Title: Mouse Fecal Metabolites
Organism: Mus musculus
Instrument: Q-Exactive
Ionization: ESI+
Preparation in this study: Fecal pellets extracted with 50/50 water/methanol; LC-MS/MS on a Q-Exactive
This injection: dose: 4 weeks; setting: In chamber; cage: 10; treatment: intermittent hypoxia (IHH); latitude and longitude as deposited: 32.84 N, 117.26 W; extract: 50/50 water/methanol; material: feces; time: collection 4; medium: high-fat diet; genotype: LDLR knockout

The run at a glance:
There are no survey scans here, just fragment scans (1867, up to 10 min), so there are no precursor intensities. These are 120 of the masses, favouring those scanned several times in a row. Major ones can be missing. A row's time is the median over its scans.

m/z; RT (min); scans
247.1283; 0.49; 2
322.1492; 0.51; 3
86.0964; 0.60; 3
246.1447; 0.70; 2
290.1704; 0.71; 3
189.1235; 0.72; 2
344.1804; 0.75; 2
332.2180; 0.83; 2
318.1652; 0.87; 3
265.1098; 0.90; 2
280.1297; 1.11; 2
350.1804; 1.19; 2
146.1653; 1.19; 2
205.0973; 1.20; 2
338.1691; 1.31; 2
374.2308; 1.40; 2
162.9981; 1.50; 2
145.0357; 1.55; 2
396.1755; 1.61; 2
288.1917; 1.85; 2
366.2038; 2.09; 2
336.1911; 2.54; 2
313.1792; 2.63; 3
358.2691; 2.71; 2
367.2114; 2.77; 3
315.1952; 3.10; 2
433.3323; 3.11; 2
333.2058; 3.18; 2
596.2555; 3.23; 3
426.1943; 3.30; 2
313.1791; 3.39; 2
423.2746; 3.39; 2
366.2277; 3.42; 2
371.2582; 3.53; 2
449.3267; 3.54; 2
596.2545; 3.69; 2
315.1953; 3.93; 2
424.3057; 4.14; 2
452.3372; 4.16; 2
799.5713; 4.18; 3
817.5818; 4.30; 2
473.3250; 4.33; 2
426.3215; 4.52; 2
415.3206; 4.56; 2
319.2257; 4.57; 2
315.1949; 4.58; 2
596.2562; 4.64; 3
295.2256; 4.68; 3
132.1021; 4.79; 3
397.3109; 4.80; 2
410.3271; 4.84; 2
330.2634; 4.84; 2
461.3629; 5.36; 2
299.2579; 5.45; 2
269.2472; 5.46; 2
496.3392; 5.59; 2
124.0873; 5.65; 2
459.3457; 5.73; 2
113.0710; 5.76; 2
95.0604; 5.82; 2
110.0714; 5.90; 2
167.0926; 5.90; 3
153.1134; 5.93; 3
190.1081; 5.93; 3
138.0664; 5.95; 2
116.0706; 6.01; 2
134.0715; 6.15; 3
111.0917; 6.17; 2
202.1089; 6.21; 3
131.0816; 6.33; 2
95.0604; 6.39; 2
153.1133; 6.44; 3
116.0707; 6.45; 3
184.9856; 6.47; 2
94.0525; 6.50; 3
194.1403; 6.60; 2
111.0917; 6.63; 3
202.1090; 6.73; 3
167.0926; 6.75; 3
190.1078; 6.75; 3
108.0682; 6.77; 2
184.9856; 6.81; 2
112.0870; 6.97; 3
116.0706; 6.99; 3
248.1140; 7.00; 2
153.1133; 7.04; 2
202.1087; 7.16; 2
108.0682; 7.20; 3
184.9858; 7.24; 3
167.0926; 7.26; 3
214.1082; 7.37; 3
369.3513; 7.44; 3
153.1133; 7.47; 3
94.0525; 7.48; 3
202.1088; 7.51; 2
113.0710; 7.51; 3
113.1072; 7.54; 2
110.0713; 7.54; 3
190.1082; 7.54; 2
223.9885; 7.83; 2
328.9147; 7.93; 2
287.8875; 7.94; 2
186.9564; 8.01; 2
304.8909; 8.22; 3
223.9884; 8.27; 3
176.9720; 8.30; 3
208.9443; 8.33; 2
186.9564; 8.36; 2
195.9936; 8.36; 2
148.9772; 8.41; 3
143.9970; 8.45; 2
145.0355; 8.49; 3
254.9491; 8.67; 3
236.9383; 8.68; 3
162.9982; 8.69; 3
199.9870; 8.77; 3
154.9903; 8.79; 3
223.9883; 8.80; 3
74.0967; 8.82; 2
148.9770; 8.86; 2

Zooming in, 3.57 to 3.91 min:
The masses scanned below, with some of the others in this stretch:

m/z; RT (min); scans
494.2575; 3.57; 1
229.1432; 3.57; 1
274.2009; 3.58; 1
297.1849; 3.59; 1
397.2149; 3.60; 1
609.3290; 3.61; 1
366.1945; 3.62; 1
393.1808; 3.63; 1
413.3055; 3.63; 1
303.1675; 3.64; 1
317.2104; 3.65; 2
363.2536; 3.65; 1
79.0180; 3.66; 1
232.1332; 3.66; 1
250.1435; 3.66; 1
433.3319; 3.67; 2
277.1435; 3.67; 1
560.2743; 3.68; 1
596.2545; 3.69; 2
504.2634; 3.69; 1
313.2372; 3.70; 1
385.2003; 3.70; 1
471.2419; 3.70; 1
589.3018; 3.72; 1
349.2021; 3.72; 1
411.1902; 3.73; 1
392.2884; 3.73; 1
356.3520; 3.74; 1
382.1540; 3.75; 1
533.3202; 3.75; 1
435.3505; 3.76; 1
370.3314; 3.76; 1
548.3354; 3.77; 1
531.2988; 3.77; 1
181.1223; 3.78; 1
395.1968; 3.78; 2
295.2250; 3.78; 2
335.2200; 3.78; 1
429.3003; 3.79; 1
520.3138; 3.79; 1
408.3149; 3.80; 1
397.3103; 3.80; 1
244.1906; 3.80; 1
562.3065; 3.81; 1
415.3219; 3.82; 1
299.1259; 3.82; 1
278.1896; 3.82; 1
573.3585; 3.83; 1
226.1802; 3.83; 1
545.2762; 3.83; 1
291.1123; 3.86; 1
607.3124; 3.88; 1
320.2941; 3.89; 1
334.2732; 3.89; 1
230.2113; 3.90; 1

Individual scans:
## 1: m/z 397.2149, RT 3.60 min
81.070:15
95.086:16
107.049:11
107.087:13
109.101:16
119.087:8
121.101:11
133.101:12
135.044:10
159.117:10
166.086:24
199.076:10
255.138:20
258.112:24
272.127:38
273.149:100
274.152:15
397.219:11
Low-mass fragments fit 159.117 C12H15+, 133.101 C10H13+, 121.101 C9H13+, 109.101 C8H13+, 95.086 C7H11+, 81.070 C6H9+.

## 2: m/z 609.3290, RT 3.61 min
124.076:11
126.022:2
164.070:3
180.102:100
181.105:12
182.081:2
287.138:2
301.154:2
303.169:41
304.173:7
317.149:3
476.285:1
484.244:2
Best ion formula, uncertain: C33H45N4O7+. Estimated probability 0.87.
Fragment ions:
  124.076 C7H10NO+
  180.102 C10H14NO2+
  303.169 C17H23N2O3+

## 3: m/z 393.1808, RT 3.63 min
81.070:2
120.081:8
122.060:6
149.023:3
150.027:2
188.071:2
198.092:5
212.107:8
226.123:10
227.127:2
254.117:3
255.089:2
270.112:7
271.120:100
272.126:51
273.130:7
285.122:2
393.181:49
Candidate ion formulas, none certain: C15H29N4O6S+ 0.13. Low-mass fragments fit 120.081 C8H10N+.

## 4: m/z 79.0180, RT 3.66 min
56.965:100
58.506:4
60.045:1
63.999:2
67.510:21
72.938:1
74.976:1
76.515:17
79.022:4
Best ion formula, uncertain: C5H3O+. Possibly formed in the source. Some main peaks are unassigned, so the spectrum may be mixed.

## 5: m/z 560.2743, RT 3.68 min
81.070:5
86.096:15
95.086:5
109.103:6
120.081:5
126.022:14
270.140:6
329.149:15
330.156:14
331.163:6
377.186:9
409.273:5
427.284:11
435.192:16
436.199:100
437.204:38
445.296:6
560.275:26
Low-mass fragments fit 120.081 C8H10N+, 95.086 C7H11+, 86.096 C5H12N+, 81.070 C6H9+.

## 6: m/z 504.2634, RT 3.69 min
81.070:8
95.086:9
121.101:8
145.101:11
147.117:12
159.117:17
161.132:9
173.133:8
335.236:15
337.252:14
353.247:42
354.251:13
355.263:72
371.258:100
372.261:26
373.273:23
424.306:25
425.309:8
Composition C24H42NO8S+; not identified further. A better scan would help confirm this.

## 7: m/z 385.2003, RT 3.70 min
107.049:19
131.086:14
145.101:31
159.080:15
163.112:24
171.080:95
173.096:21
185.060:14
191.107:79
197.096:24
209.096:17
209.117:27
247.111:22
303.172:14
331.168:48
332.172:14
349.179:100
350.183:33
Best ion formula, uncertain: C23H29O5+. Estimated probability 0.90.
Fragment ions:
  107.049 C7H7O+
  131.086 C10H11+
  145.101 C11H13+
  159.080 C11H11O+
  163.112 C11H15O+
  171.080 C12H11O+
  173.096 C12H13O+
  185.060 C12H9O2+
  191.107 C12H15O2+ (loss of C11H14O3)
  197.096 C14H13O+ (loss of C9H16O4)
  209.096 C15H13O+ (loss of C8H16O4)
  209.117 C12H17O3+ (loss of C11H12O2)
  331.168 C23H23O2+ (loss of 3 H2O)
  349.179 C23H25O3+ (loss of 2 H2O)

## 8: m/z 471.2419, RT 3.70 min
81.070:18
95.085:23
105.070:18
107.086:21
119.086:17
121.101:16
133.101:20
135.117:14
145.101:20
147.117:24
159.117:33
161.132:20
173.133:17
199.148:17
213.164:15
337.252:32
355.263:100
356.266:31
Best ion formula, uncertain: C24H39O7S+. Estimated probability 0.74. Class: Steroids and steroid derivatives.
Fragment ions:
  81.070 C6H9+
  95.085 C7H11+
  105.070 C8H9+
  107.086 C8H11+
  119.086 C9H11+
  121.101 C9H13+
  133.101 C10H13+
  135.117 C10H15+
  145.101 C11H13+
  147.117 C11H15+
  159.117 C12H15+
  161.132 C12H17+
  173.133 C13H17+
  199.148 C15H19+
  213.164 C16H21+

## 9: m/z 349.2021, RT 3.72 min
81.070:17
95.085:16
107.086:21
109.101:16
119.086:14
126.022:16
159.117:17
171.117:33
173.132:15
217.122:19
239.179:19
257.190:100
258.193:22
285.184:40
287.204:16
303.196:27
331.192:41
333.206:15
C20H29O5+; most likely C20H28O5 as [M+H]+. No structure assigned. Estimated probability 0.90.
Possible structures for C20H28O5 [M+H]+ (probability):
  Gibberellin A53, C=C1CC23CC1(O)CCC2C1(C)CCCC(C)(C(=O)O)C1C3C(=O)O (19%)
  C=C1CC23CC1CCC2C1(CO)CCCC(C)(C(=O)O)C1C3C(=O)O (9%)
  C=C1CC23CCC1(O)CC2C1(C)CCCC(C)(C(=O)O)C1C3C(=O)O (4%)
  Gibberellin A14, C=C1CC23CC1CCC2C1(C)CCC(O)C(C)(C(=O)O)C1C3C(=O)O (4%)
  C=C1CC23CC1CCC2C1(C)CCCC(C)(C(=O)O)C1(O)C3C(=O)O (4%)
  other (60%)
Fragment ions:
  81.070 C6H9+
  95.085 C7H11+
  107.086 C8H11+
  109.101 C8H13+
  119.086 C9H11+
  159.117 C12H15+ (loss of C8H14O5)
  171.117 C13H15+ (loss of C7H14O5)
  173.132 C13H17+ (loss of C7H12O5)
  217.122 C14H17O2+ (loss of C6H12O3)
  239.179 C18H23+ (loss of C2H6O5)
  257.190 C18H25O+ (loss of C2H4O4)
  285.184 C19H25O2+ (loss of CH2O2 + H2O)
  303.196 C19H27O3+ (loss of CH2O2)
  331.192 C20H27O4+ (loss of H2O)

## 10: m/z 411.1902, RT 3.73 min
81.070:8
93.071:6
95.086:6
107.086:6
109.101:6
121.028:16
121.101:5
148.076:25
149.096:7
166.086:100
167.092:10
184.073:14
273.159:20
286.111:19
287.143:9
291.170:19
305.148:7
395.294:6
Best ion formula, uncertain: C23H27N2O5+. Estimated probability 0.53.
Fragment ions:
  81.070 C6H9+
  93.071 C7H9+
  95.086 C7H11+
  107.086 C8H11+
  109.101 C8H13+
  121.028 C7H5O2+
  121.101 C9H13+
  148.076 C9H10NO+
  149.096 C10H13O+
  166.086 C9H12NO2+
  273.159 C16H21N2O2+ (loss of C7H6O3)
  287.143 C21H19O+ (loss of C2H8N2O4)
  291.170 C16H23N2O3+ (loss of C7H4O2)
  305.148 C16H21N2O4+ (loss of C7H6O)

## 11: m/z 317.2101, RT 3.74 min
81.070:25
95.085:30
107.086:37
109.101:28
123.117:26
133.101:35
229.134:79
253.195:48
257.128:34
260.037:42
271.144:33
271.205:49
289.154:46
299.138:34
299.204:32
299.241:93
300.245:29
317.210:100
Composition C20H29O3+; not identified further. Estimated probability 1.00.
Fragment ions:
  81.070 C6H9+
  95.085 C7H11+
  107.086 C8H11+
  109.101 C8H13+
  123.117 C9H15+ (loss of C11H14O3)
  133.101 C10H13+ (loss of C10H16O3)
  253.195 C19H25+ (loss of CH2O2 + H2O)
  271.205 C19H27O+ (loss of CH2O2)
  317.210 C20H29O3+ precursor

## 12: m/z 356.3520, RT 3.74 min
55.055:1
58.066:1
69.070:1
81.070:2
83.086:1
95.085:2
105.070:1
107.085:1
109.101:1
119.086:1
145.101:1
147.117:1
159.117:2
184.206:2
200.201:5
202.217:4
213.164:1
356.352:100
Best ion formula, uncertain: C22H46NO2+. Estimated probability 0.71.
Fragment ions:
  55.055 C4H7+
  58.066 C3H8N+
  69.070 C5H9+
  81.070 C6H9+
  83.086 C6H11+
  95.085 C7H11+
  105.070 C8H9+
  107.085 C8H11+
  109.101 C8H13+
  119.086 C9H11+
  147.117 C11H15+
  184.206 C12H26N+ (loss of C10H20O2)
  200.201 C12H26NO+ (loss of C10H20O)
  202.217 C12H28NO+ (loss of C10H18O)
  356.352 C22H46NO2+ precursor

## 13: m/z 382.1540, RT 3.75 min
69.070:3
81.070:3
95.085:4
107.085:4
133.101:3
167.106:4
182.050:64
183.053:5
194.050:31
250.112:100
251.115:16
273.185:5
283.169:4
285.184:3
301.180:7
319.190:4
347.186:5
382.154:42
[M+H]+ of C16H23N5O4S, probably CSc1nc(NCC=C(C)C)c2ncn(C3OC(CO)C(O)C3O)c2n1. Estimated probability 0.73.
Possible structures for C16H23N5O4S [M+H]+ (probability):
  CSc1nc(NCC=C(C)C)c2ncn(C3OC(CO)C(O)C3O)c2n1 (73%)
  other (27%)
Fragment ions:
  182.050 C6H8N5S+
  194.050 C7H8N5S+ (loss of C9H16O4)
  250.112 C11H16N5S+ (loss of C5H8O4)
  382.154 C16H24N5O4S+ precursor

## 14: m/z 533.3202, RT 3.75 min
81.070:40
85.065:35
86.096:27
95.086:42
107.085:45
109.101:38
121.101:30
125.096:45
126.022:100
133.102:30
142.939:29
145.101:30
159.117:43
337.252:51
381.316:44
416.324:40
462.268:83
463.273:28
[M+NH4]+ of C26H45NO7S; probably Taurocholic acid, CC(CCC(=O)NCCS(=O)(=O)O)C1CCC2C3C(O)CC4CC(O)CCC4(C)C3CC(O)C12C or a near isomer. Estimated probability 0.71.
Fragment ions:
  81.070 C6H9+
  85.065 C5H9O+
  86.096 C5H12N+
  95.086 C7H11+
  107.085 C8H11+
  109.101 C8H13+
  121.101 C9H13+
  125.096 C8H13O+
  126.022 C2H8NO3S+
  133.102 C10H13+
  145.101 C11H13+
  159.117 C12H15+
  381.316 C24H45OS+ (loss of C2H4N2O6)
  462.268 C26H40NO4S+

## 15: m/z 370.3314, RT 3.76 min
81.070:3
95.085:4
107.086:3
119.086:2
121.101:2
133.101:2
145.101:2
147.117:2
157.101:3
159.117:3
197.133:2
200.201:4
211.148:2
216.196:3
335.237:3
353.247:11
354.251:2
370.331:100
Low-mass fragments fit 159.117 C12H15+, 157.101 C12H13+, 147.117 C11H15+, 145.101 C11H13+, 133.101 C10H13+, 121.101 C9H13+, 119.086 C9H11+, 107.086 C8H11+, 95.085 C7H11+, 81.070 C6H9+.

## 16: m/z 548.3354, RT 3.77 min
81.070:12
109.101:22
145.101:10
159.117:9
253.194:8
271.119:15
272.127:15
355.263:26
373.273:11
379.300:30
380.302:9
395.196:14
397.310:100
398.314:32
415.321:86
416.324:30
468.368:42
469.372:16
Neutral losses: HPO3 to 468.368. Low-mass fragments fit 159.117 C12H15+, 145.101 C11H13+, 109.101 C8H13+, 81.070 C6H9+.

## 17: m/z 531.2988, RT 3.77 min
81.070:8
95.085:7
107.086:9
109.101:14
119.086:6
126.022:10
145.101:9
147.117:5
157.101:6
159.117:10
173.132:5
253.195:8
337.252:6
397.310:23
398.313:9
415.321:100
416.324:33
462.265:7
C27H47O8S+; most likely C27H46O8S as [M+H]+. No structure assigned.

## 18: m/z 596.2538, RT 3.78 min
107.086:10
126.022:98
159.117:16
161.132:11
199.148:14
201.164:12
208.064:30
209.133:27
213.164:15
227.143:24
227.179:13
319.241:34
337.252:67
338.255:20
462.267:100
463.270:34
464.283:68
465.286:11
[M+H]+ of C26H45NO10S2; a weak lead is 3-Sulfocholyltaurine, CC(CCC(=O)NCCS(=O)(=O)O)C1CCC2C3C(O)CC4CC(OS(=O)(=O)O)CCC4(C)C3CC(O)C12C or something close to it. Estimated probability 0.52.
Possible structures for C26H45NO10S2 [M+H]+ (probability):
  3-Sulfocholyltaurine, CC(CCC(=O)NCCS(=O)(=O)O)C1CCC2C3C(O)CC4CC(OS(=O)(=O)O)CCC4(C)C3CC(O)C12C (18%)
  CC(CCC(=O)NCCS(=O)(=O)O)C1CCC2C3C(OS(=O)(=O)O)CC4CC(O)CCC4(C)C3CC(O)C12C (9%)
  CC(CCC(=O)NCCS(=O)(=O)O)C1CCC2C3C(OS(=O)(=O)O)C(O)C4CC(O)CCC4(C)C3CCC12C (5%)
  other (68%)
Fragment ions:
  107.086 C8H11+
  126.022 C2H8NO3S+
  159.117 C12H15+
  161.132 C12H17+
  199.148 C15H19+
  201.164 C15H21+
  208.064 C7H14NO4S+
  209.133 C16H17+
  213.164 C16H21+
  227.143 C16H19O+
  227.179 C17H23+
  319.241 C24H31+
  337.252 C24H33O+
  462.267 C22H40NO9+ (loss of C4H6OS2)
  464.283 C22H42NO9+ (loss of C4H4OS2)

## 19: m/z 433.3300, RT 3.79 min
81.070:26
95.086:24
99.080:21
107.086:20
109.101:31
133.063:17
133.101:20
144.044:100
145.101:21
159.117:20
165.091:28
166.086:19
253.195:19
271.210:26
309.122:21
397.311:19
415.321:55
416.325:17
Composition C27H45O4+; not identified further. Estimated probability 1.00.
Fragment ions:
  81.070 C6H9+
  95.086 C7H11+
  99.080 C6H11O+
  107.086 C8H11+
  109.101 C8H13+
  133.101 C10H13+
  145.101 C11H13+
  159.117 C12H15+
  165.091 C10H13O2+
  397.311 C27H41O2+ (loss of 2 H2O)
  415.321 C27H43O3+ (loss of H2O)

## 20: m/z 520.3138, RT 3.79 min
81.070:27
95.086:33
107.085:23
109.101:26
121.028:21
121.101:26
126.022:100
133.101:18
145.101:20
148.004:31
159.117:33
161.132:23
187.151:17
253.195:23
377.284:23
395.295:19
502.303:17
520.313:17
Neutral losses: H2O to 502.303. Low-mass fragments fit 161.132 C12H17+, 159.117 C12H15+, 145.101 C11H13+, 133.101 C10H13+, 121.101 C9H13+, 109.101 C8H13+, 107.085 C8H11+, 95.086 C7H11+, 81.070 C6H9+.

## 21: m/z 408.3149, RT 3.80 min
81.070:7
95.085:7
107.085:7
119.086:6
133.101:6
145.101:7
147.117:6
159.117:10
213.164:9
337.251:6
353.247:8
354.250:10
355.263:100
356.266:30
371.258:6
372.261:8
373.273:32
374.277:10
Low-mass fragments fit 159.117 C12H15+, 147.117 C11H15+, 145.101 C11H13+, 133.101 C10H13+, 119.086 C9H11+, 107.085 C8H11+, 95.085 C7H11+, 81.070 C6H9+.

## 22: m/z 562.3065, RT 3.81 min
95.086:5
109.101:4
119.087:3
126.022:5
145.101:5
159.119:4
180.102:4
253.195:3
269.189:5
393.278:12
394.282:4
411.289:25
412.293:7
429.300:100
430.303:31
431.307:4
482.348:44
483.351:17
Best ion formula, uncertain: C27H48NO9S+. A better scan would help confirm this.

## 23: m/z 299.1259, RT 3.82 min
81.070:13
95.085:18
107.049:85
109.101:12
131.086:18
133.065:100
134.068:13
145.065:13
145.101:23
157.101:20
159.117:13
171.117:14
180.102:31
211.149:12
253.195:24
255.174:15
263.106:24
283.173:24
[M+H]+ of C18H18O4, probably Enterolactone, O=C1OCC(Cc2cccc(O)c2)C1Cc1cccc(O)c1. Estimated probability 0.74.
Possible structures for C18H18O4 [M+H]+ (probability):
  Enterolactone, O=C1OCC(Cc2cccc(O)c2)C1Cc1cccc(O)c1 (74%)
  4,5-bis[(3-hydroxyphenyl)methyl]oxolan-3-one, O=C1COC(Cc2cccc(O)c2)C1Cc1cccc(O)c1 (4%)
  other (22%)
Fragment ions:
  81.070 C6H9+
  95.085 C7H11+
  107.049 C7H7O+ (loss of C11H12O3)
  109.101 C8H13+ (loss of C10H6O4)
  131.086 C10H11+ (loss of C8H8O4)
  133.065 C9H9O+ (loss of C9H10O3)
  145.065 C10H9O+ (loss of C8H10O3)
  145.101 C11H13+ (loss of C7H6O4)
  157.101 C12H13+ (loss of C6H6O4)
  159.117 C12H15+ (loss of C6H4O4)
  171.117 C13H15+ (loss of C5H4O4)
  211.149 C16H19+ (loss of C2O4)
  263.106 C18H15O2+ (loss of 2 H2O)

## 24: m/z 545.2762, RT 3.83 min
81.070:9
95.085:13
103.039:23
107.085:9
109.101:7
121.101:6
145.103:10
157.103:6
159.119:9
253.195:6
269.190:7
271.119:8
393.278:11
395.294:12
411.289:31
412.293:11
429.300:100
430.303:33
Low-mass fragments fit 121.101 C9H13+, 109.101 C8H13+, 107.085 C8H11+, 103.039 C4H7O3+, 95.085 C7H11+, 81.070 C6H9+.

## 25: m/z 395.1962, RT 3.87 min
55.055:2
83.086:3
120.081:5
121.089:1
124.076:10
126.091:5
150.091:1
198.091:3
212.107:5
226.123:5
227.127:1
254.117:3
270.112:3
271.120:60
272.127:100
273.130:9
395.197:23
Best ion formula, uncertain: C23H27N2O4+. Estimated probability 0.59.
Fragment ions:
  120.081 C8H10N+
  124.076 C7H10NO+
  126.091 C7H12NO+
  212.107 C14H14NO+ (loss of C9H13NO3)
  226.123 C15H16NO+ (loss of C8H11NO3)
  271.120 C16H17NO3+•
  272.127 C16H18NO3+ (loss of C7H9NO)
  395.197 C23H27N2O4+ precursor

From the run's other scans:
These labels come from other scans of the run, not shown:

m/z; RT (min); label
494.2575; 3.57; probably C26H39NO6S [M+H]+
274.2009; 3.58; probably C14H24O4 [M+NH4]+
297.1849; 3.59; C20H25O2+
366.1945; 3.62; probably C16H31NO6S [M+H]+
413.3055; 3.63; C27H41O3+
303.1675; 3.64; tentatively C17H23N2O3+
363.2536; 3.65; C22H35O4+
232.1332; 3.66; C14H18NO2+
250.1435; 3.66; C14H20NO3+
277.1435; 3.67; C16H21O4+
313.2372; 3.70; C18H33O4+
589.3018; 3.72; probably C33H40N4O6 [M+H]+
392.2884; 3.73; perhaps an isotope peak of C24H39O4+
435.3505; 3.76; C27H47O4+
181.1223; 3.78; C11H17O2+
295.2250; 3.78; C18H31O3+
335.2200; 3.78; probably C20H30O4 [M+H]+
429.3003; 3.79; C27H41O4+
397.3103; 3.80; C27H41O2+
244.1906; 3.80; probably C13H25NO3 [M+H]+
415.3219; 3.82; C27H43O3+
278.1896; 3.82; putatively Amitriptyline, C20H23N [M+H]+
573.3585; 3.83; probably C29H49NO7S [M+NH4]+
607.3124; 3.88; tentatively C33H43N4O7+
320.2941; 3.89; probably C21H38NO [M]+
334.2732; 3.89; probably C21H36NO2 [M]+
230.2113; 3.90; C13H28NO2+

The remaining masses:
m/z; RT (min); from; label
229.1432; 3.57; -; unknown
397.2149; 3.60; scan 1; unknown
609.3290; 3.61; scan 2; tentatively C33H45N4O7+
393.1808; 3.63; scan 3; unknown
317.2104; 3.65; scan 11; C20H29O3+
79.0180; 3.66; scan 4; tentatively C5H3O+ (the spectrum may be mixed)
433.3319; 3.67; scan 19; C27H45O4+
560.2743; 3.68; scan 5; unknown
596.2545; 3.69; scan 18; tentatively 3-Sulfocholyltaurine or an isomer, C26H45NO10S2 [M+H]+
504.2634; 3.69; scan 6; probably C24H42NO8S+
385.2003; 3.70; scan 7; tentatively C23H29O5+
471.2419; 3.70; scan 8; tentatively C24H39O7S+
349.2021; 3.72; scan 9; probably C20H28O5 [M+H]+
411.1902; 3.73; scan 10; tentatively C23H27N2O5+
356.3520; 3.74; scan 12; tentatively C22H46NO2+
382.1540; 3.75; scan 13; likely CSc1nc(NCC=C(C)C)c2ncn(C3OC(CO)C(O)C3O)c2n1, C16H23N5O4S [M+H]+
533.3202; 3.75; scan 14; likely Taurocholic acid or an isomer, C26H45NO7S [M+NH4]+
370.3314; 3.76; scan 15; unknown
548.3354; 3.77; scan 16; unknown
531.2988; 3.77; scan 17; probably C27H46O8S [M+H]+
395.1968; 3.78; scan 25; tentatively C23H27N2O4+
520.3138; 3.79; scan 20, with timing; probably [M+H-2H2O]+ of the molecule that gives 573.3585 (C29H49NO7S)
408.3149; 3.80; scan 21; unknown
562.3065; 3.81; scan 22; tentatively C27H48NO9S+
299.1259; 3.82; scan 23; likely Enterolactone, C18H18O4 [M+H]+
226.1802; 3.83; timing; probably [M+H-H2O]+ of the molecule that gives 244.1906 (C13H25NO3)
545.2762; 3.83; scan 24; unknown
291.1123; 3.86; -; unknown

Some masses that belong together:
- At 3.80 min, 2 masses probably come from one molecule, C13H25NO3: 244.1906 [M+H]+ and 226.1802 [M+H-H2O]+.
- At 3.83 min, 2 masses probably come from one molecule, C29H49NO7S: 573.3585 [M+NH4]+ and 520.3138 [M+H-2H2O]+.